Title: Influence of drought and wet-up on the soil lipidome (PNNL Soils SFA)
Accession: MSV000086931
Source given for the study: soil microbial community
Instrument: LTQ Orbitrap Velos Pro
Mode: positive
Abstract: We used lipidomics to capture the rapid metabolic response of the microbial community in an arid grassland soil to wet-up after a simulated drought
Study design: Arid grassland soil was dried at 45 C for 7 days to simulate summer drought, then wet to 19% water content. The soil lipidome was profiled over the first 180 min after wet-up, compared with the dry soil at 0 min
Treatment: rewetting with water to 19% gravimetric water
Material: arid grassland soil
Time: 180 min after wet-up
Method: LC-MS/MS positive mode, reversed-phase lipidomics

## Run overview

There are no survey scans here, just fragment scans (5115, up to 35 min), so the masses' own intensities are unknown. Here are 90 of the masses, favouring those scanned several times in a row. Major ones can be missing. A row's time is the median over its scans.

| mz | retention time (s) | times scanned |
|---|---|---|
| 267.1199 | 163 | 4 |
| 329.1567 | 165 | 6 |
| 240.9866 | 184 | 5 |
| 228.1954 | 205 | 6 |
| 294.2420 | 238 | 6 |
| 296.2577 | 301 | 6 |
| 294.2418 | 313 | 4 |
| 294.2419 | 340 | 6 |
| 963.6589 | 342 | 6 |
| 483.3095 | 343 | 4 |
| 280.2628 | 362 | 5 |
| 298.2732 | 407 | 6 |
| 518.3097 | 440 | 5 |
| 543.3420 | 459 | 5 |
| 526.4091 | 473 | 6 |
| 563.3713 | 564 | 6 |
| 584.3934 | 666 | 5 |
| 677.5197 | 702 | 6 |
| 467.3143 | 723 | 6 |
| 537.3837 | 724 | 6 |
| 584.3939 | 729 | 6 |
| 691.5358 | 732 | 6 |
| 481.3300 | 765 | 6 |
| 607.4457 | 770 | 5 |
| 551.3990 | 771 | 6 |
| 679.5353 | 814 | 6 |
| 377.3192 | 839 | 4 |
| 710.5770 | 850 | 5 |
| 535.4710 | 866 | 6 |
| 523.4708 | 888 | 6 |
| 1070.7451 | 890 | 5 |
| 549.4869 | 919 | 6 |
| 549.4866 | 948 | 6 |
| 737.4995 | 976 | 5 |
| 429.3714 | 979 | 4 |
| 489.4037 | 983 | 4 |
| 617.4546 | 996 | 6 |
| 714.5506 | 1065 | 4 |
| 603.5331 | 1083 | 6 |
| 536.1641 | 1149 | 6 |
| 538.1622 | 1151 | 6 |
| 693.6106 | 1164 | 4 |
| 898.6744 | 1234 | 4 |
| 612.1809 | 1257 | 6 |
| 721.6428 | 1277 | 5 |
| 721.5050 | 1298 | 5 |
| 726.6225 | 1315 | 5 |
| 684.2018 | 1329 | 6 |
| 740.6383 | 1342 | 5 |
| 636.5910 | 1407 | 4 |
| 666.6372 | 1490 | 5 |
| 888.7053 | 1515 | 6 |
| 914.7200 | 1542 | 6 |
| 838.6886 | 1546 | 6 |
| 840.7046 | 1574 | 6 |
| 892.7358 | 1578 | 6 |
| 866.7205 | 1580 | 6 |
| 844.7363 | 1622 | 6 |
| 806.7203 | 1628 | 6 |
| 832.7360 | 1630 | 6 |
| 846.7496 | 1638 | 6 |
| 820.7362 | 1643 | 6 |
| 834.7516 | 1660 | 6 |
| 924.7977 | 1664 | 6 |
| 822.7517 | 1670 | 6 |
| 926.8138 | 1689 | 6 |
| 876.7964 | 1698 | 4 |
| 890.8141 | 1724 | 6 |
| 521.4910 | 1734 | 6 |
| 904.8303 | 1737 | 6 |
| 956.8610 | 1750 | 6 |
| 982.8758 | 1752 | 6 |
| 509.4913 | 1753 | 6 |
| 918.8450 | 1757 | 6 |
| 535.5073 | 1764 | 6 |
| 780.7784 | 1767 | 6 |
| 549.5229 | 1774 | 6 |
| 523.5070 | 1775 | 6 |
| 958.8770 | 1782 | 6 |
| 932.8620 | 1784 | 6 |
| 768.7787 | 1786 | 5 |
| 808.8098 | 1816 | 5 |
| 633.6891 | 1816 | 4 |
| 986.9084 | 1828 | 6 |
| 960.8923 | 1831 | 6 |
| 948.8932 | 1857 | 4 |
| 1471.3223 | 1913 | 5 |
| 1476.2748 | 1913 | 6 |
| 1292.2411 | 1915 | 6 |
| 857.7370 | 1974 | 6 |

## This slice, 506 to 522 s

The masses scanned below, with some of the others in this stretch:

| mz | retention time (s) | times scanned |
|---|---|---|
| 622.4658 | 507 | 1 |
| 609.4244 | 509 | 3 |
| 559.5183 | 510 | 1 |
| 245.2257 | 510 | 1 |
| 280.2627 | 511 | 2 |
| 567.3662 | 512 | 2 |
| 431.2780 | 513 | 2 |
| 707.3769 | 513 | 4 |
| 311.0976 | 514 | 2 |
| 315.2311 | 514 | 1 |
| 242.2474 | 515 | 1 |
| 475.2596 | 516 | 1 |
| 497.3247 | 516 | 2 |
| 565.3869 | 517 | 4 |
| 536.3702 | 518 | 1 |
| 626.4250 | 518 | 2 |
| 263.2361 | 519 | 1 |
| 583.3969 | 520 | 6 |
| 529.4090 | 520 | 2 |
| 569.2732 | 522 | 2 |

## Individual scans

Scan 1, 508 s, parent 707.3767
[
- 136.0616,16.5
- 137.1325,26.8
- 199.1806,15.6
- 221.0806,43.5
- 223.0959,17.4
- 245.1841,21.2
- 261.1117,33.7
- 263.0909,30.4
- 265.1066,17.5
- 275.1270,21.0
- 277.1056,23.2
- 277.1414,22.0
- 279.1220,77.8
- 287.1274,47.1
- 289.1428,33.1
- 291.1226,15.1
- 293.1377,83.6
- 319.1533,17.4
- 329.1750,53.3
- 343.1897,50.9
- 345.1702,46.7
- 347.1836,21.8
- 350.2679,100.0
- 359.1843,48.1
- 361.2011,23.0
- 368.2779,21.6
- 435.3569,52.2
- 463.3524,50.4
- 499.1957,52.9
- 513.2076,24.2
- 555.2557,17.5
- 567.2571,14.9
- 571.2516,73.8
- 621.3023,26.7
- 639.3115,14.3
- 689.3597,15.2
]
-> Fragments with one fitting formula: 137.1325 C10H17+, 136.0616 C5H6N5+. Formula candidates: C33H59N2O12S+, score 0.24. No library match.

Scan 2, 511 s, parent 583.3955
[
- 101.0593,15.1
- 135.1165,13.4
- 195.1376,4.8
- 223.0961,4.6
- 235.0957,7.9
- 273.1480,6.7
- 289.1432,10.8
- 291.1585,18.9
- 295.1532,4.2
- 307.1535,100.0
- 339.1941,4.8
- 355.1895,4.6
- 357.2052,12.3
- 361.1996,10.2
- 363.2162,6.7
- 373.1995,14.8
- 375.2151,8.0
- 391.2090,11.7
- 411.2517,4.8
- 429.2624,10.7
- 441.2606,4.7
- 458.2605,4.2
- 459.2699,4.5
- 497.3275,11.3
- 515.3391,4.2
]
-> Tentative composition C36H55O6+. This ion alone may not settle the call.
Peak assignments:
- m/z 441.2606 C27H37O5+
- m/z 429.2624 C26H37O5+
- m/z 411.2517 C26H35O4+
- m/z 391.2090 C22H31O6+
- m/z 375.2151 C22H31O5+
- m/z 373.1995 C22H29O5+
- m/z 363.2162 C21H31O5+
- m/z 361.1996 C21H29O5+
- m/z 357.2052 C22H29O4+
- m/z 355.1895 C22H27O4+
- m/z 339.1941 C22H27O3+
- m/z 307.1535 C17H23O5+
- m/z 295.1532 C16H23O5+
- m/z 291.1585 C17H23O4+
- m/z 289.1432 C17H21O4+
- m/z 273.1480 C17H21O3+
- m/z 235.0957 C13H15O4+
- m/z 223.0961 C12H15O4+
- m/z 195.1376 C12H19O2+
- m/z 135.1165 C10H15+
- m/z 101.0593 C5H9O2+

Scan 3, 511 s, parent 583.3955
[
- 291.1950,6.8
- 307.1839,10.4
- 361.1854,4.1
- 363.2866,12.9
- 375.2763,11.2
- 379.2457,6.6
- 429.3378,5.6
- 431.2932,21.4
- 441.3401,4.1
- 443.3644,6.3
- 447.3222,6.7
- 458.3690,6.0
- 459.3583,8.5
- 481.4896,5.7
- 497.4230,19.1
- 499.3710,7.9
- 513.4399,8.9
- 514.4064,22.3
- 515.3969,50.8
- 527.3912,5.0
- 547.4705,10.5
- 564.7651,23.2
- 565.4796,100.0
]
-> Tentative composition C36H55O6+. This scan alone may not settle the call. Much of the strong signal is not assigned to this ion.

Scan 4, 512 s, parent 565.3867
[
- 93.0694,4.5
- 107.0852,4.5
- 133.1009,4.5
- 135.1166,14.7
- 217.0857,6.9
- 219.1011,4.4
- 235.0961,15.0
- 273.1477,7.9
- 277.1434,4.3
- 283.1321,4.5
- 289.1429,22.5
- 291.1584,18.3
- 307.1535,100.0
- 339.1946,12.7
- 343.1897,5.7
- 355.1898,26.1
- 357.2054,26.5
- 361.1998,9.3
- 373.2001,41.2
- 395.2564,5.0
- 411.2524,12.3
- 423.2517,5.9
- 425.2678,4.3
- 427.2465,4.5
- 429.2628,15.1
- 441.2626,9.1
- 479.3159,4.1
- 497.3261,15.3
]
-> Tentative composition C36H53O5+.
Peak assignments:
- m/z 497.3261 C31H45O5+ (loss of C5H8)
- m/z 479.3159 C31H43O4+ (loss of C5H10O)
- m/z 441.2626 C27H37O5+
- m/z 429.2628 C26H37O5+
- m/z 427.2465 C26H35O5+
- m/z 425.2678 C27H37O4+
- m/z 423.2517 C27H35O4+
- m/z 411.2524 C26H35O4+
- m/z 395.2564 C26H35O3+
- m/z 373.2001 C22H29O5+
- m/z 361.1998 C21H29O5+
- m/z 357.2054 C22H29O4+
- m/z 355.1898 C22H27O4+
- m/z 343.1897 C21H27O4+
- m/z 339.1946 C22H27O3+
- m/z 307.1535 C17H23O5+
- m/z 291.1584 C17H23O4+
- m/z 289.1429 C17H21O4+
- m/z 283.1321 C18H19O3+
- m/z 277.1434 C16H21O4+
- m/z 273.1477 C17H21O3+
- m/z 235.0961 C13H15O4+
- m/z 219.1011 C13H15O3+
- m/z 217.0857 C13H13O3+
- m/z 135.1166 C10H15+
- m/z 133.1009 C10H13+
- m/z 107.0852 C8H11+
- m/z 93.0694 C7H9+

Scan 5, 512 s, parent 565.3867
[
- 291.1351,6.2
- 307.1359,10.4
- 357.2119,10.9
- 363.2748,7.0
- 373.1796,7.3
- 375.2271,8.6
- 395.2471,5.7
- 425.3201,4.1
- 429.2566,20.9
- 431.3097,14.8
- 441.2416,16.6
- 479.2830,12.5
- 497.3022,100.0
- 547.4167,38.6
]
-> Tentative composition C36H53O5+. This scan alone may not settle the call. Much of the strong signal is not assigned to this ion.

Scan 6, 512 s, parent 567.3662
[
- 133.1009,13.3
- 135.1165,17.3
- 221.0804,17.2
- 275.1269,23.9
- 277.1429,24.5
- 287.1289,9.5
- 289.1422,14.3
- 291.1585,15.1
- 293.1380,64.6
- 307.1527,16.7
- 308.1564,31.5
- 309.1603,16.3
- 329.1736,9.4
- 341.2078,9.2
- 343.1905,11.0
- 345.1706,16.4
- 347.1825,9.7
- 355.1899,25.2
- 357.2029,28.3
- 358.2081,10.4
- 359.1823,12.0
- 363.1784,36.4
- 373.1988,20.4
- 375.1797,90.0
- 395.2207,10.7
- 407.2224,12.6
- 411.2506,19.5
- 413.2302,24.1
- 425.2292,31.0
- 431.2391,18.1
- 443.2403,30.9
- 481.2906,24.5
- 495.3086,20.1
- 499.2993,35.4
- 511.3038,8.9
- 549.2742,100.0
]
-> Ion C35H51O6+, likely [M+H]+ of C35H50O6; structure open.
Peak assignments:
- m/z 511.3038 C31H43O6+ (loss of C4H8)
- m/z 495.3086 C31H43O5+ (loss of C4H8O)
- m/z 443.2403 C26H35O6+
- m/z 425.2292 C26H33O5+
- m/z 413.2302 C25H33O5+
- m/z 411.2506 C26H35O4+
- m/z 395.2207 C25H31O4+
- m/z 375.1797 C21H27O6+
- m/z 373.1988 C22H29O5+
- m/z 363.1784 C20H27O6+
- m/z 355.1899 C22H27O4+
- m/z 343.1905 C21H27O4+
- m/z 329.1736 C20H25O4+
- m/z 307.1527 C17H23O5+
- m/z 293.1380 C16H21O5+
- m/z 291.1585 C17H23O4+
- m/z 289.1422 C17H21O4+
- m/z 277.1429 C16H21O4+
- m/z 275.1269 C16H19O4+
- m/z 221.0804 C12H13O4+
- m/z 135.1165 C10H15+
- m/z 133.1009 C10H13+

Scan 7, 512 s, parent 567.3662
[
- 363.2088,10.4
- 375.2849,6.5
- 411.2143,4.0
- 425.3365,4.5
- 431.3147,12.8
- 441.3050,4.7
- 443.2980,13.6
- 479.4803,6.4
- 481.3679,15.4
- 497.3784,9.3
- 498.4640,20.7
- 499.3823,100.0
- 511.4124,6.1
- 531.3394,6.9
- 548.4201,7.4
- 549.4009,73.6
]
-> Tentative composition C35H51O6+. This scan alone may not settle the call.

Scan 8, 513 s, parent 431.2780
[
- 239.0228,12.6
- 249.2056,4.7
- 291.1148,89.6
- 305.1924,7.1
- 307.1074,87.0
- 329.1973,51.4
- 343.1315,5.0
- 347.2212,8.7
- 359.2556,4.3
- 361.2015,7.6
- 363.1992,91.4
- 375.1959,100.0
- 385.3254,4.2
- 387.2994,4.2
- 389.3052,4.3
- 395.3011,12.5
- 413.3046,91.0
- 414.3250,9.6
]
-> Composition C26H39O5+; not identified further. This scan alone may not settle the call. Much of the strong signal is not assigned to this ion.

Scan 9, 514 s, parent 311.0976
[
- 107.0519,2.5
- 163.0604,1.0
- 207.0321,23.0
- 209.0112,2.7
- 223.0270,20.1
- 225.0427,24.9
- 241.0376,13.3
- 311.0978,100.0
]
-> Likely siloxane background ion.

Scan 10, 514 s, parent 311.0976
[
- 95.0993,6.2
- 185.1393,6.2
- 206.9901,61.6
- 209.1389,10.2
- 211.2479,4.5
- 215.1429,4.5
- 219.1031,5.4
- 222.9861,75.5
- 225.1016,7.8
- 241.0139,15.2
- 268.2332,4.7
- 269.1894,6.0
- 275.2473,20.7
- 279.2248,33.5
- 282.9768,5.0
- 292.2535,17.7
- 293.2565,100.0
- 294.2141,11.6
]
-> Likely siloxane background ion. This scan alone may not settle the call.

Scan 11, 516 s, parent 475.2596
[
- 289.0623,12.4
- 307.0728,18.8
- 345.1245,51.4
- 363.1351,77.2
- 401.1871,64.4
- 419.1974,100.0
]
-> Precursor loses C4H8 to 419.1974. Formula candidates: C27H40O5P+, score 0.57. If right, neutral C27H39O5P, [M+H]+. Under C27H40O5P+: fragments: 419.1974 C23H32O5P+, 401.1871 C23H30O4P+, 363.1351 C19H24O5P+, 345.1245 C19H22O4P+, 307.0728 C15H16O5P+, 289.0623 C15H14O4P+. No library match.

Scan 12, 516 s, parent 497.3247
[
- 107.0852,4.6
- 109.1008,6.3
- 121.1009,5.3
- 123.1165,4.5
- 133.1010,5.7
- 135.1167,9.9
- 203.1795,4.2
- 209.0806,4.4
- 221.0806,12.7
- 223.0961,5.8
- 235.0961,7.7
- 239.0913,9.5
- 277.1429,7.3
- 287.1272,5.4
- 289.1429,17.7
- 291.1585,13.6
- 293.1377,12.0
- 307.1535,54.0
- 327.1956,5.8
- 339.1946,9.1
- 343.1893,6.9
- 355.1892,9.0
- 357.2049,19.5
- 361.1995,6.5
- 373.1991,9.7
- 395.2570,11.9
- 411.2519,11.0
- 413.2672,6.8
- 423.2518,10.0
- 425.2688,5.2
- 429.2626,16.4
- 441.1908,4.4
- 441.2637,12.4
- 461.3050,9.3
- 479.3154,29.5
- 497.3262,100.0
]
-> Composition C31H45O5+; not identified further.
Peak assignments:
- m/z 497.3262 C31H45O5+ (precursor)
- m/z 479.3154 C31H43O4+ (loss of H2O)
- m/z 461.3050 C31H41O3+ (loss of 2 H2O)
- m/z 441.2637 C27H37O5+ (loss of C4H8)
- m/z 429.2626 C26H37O5+ (loss of C5H8)
- m/z 425.2688 C27H37O4+ (loss of C4H8O)
- m/z 423.2518 C27H35O4+ (loss of C4H10O)
- m/z 413.2672 C26H37O4+ (loss of C5H8O)
- m/z 411.2519 C26H35O4+ (loss of C5H10O)
- m/z 395.2570 C26H35O3+
- m/z 373.1991 C22H29O5+
- m/z 361.1995 C21H29O5+
- m/z 357.2049 C22H29O4+
- m/z 355.1892 C22H27O4+
- m/z 343.1893 C21H27O4+
- m/z 339.1946 C22H27O3+
- m/z 327.1956 C21H27O3+
- m/z 307.1535 C17H23O5+
- m/z 293.1377 C16H21O5+
- m/z 291.1585 C17H23O4+
- m/z 289.1429 C17H21O4+
- m/z 287.1272 C17H19O4+
- m/z 277.1429 C16H21O4+
- m/z 239.0913 C12H15O5+
- m/z 235.0961 C13H15O4+
- m/z 223.0961 C12H15O4+
- m/z 221.0806 C12H13O4+
- m/z 209.0806 C11H13O4+
- m/z 203.1795 C15H23+
- m/z 135.1167 C10H15+
- m/z 133.1010 C10H13+
- m/z 123.1165 C9H15+
- m/z 121.1009 C9H13+
- m/z 109.1008 C8H13+
- m/z 107.0852 C8H11+

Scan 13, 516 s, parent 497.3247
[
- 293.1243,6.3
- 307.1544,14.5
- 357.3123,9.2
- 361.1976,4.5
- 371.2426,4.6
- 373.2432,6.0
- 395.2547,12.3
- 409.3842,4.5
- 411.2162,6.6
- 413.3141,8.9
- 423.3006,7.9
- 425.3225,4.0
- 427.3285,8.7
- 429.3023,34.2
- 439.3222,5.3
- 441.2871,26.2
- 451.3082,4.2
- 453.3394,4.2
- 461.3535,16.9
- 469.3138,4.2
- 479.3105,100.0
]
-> Composition C31H45O5+; not identified further. This scan alone may not settle the call.

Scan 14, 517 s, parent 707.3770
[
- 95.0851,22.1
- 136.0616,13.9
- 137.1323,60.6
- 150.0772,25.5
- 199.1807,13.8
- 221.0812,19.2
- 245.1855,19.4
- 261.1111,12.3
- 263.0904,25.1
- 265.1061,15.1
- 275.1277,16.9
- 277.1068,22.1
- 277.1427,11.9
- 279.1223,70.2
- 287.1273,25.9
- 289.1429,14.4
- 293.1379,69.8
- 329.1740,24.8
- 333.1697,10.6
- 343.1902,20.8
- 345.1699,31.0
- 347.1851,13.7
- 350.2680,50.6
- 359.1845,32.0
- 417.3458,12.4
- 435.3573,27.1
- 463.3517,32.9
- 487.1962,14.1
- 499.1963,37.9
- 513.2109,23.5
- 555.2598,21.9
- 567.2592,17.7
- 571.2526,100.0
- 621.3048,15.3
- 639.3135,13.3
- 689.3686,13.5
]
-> Precursor loses H2O to 689.3686, C5H8 to 639.3135. Fragments with one fitting formula: 150.0772 C6H8N5+, 137.1323 C10H17+, 95.0851 C7H11+. Formula candidates: C29H59N2O17+, score 0.15. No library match.

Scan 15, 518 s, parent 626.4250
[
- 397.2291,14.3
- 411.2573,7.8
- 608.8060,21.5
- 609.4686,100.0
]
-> Composition C34H60NO9+; not identified further. This scan alone may not settle the call. Much of the strong signal is not assigned to this ion.

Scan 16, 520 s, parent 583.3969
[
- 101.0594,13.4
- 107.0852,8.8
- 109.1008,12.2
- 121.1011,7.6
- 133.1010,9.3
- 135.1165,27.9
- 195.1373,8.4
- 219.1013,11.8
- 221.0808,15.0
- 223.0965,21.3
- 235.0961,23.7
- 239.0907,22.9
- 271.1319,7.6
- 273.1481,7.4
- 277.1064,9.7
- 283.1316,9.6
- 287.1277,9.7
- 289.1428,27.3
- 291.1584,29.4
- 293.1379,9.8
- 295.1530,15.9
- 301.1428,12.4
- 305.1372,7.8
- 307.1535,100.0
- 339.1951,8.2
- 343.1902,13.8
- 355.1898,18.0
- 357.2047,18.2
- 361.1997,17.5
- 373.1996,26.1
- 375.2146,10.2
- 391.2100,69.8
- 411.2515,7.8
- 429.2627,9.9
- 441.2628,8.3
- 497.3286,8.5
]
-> Ion C36H55O6+, likely [M+H]+ of C36H54O6; structure open.
Peak assignments:
- m/z 441.2628 C27H37O5+
- m/z 429.2627 C26H37O5+
- m/z 411.2515 C26H35O4+
- m/z 391.2100 C22H31O6+
- m/z 375.2146 C22H31O5+
- m/z 373.1996 C22H29O5+
- m/z 361.1997 C21H29O5+
- m/z 357.2047 C22H29O4+
- m/z 355.1898 C22H27O4+
- m/z 343.1902 C21H27O4+
- m/z 339.1951 C22H27O3+
- m/z 307.1535 C17H23O5+
- m/z 305.1372 C17H21O5+
- m/z 301.1428 C18H21O4+
- m/z 295.1530 C16H23O5+
- m/z 293.1379 C16H21O5+
- m/z 291.1584 C17H23O4+
- m/z 289.1428 C17H21O4+
- m/z 287.1277 C17H19O4+
- m/z 283.1316 C18H19O3+
- m/z 277.1064 C15H17O5+
- m/z 273.1481 C17H21O3+
- m/z 271.1319 C17H19O3+
- m/z 239.0907 C12H15O5+
- m/z 235.0961 C13H15O4+
- m/z 223.0965 C12H15O4+
- m/z 221.0808 C12H13O4+
- m/z 219.1013 C13H15O3+
- m/z 195.1373 C12H19O2+
- m/z 135.1165 C10H15+
- m/z 133.1010 C10H13+
- m/z 121.1011 C9H13+
- m/z 109.1008 C8H13+
- m/z 107.0852 C8H11+
- m/z 101.0594 C5H9O2+

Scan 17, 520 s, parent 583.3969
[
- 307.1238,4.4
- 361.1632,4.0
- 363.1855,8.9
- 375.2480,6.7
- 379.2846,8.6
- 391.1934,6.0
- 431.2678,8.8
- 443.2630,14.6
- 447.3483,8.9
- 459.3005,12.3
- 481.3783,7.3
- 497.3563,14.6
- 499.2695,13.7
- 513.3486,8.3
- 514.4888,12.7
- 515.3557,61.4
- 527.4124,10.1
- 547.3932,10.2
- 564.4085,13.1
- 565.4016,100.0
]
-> Composition C36H55O6+; not identified further. This scan alone may not settle the call. Much of the strong signal is not assigned to this ion.

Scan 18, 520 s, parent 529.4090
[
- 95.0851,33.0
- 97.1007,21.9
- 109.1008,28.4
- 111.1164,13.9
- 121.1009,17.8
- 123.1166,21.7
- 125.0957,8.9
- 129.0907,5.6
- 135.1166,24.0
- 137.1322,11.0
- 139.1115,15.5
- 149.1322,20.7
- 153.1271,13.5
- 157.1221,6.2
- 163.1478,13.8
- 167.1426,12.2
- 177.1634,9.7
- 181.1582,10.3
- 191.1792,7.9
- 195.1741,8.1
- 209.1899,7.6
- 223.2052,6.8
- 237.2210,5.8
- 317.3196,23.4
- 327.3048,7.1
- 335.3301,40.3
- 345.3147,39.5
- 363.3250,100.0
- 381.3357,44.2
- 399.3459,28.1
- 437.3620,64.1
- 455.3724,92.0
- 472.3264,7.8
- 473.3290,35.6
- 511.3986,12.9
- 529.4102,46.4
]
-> Tentative composition C30H57O7+.
Peak assignments:
- m/z 529.4102 C30H57O7+ (precursor)
- m/z 511.3986 C30H55O6+ (loss of H2O)
- m/z 455.3724 C27H51O5+ (loss of C3H6O2)
- m/z 437.3620 C27H49O4+ (loss of C3H8O3)
- m/z 399.3459 C24H47O4+
- m/z 381.3357 C24H45O3+
- m/z 363.3250 C24H43O2+
- m/z 335.3301 C23H43O+
- m/z 317.3196 C23H41+
- m/z 237.2210 C16H29O+
- m/z 223.2052 C15H27O+
- m/z 209.1899 C14H25O+
- m/z 195.1741 C13H23O+
- m/z 191.1792 C14H23+
- m/z 181.1582 C12H21O+
- m/z 177.1634 C13H21+
- m/z 167.1426 C11H19O+
- m/z 163.1478 C12H19+
- m/z 157.1221 C9H17O2+
- m/z 153.1271 C10H17O+
- m/z 149.1322 C11H17+
- m/z 139.1115 C9H15O+
- m/z 137.1322 C10H17+
- m/z 135.1166 C10H15+
- m/z 129.0907 C7H13O2+
- m/z 125.0957 C8H13O+
- m/z 123.1166 C9H15+
- m/z 121.1009 C9H13+
- m/z 111.1164 C8H15+
- m/z 109.1008 C8H13+
- m/z 97.1007 C7H13+
- m/z 95.0851 C7H11+

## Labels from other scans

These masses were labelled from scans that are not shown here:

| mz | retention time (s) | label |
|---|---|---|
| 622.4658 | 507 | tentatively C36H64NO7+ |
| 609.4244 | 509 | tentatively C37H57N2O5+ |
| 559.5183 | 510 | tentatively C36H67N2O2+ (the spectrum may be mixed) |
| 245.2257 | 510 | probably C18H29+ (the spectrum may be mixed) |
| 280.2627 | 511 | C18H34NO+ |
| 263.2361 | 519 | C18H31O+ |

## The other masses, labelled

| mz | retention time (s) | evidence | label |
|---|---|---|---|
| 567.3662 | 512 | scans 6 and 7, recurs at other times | probably C35H50O6 [M+H]+ (perhaps background, or a peak's tail) |
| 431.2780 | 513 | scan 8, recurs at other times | probably C26H39O5+ (the spectrum may be mixed) (perhaps background, or a peak's tail) |
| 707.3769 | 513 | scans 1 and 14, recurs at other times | unknown (perhaps background, or a peak's tail) |
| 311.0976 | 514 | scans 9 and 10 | probably a siloxane background ion |
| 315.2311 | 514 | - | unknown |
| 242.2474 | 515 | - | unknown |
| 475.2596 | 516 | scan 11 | unknown |
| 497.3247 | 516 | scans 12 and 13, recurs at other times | C31H45O5+ (perhaps background, or a peak's tail) |
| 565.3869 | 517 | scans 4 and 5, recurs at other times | tentatively C36H53O5+ (perhaps background, or a peak's tail) |
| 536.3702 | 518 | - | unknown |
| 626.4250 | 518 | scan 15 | probably C34H60NO9+ (the spectrum may be mixed) |
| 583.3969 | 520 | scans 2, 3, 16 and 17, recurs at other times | probably C36H54O6 [M+H]+ (perhaps background, or a peak's tail) |
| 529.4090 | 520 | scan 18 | tentatively C30H57O7+ |
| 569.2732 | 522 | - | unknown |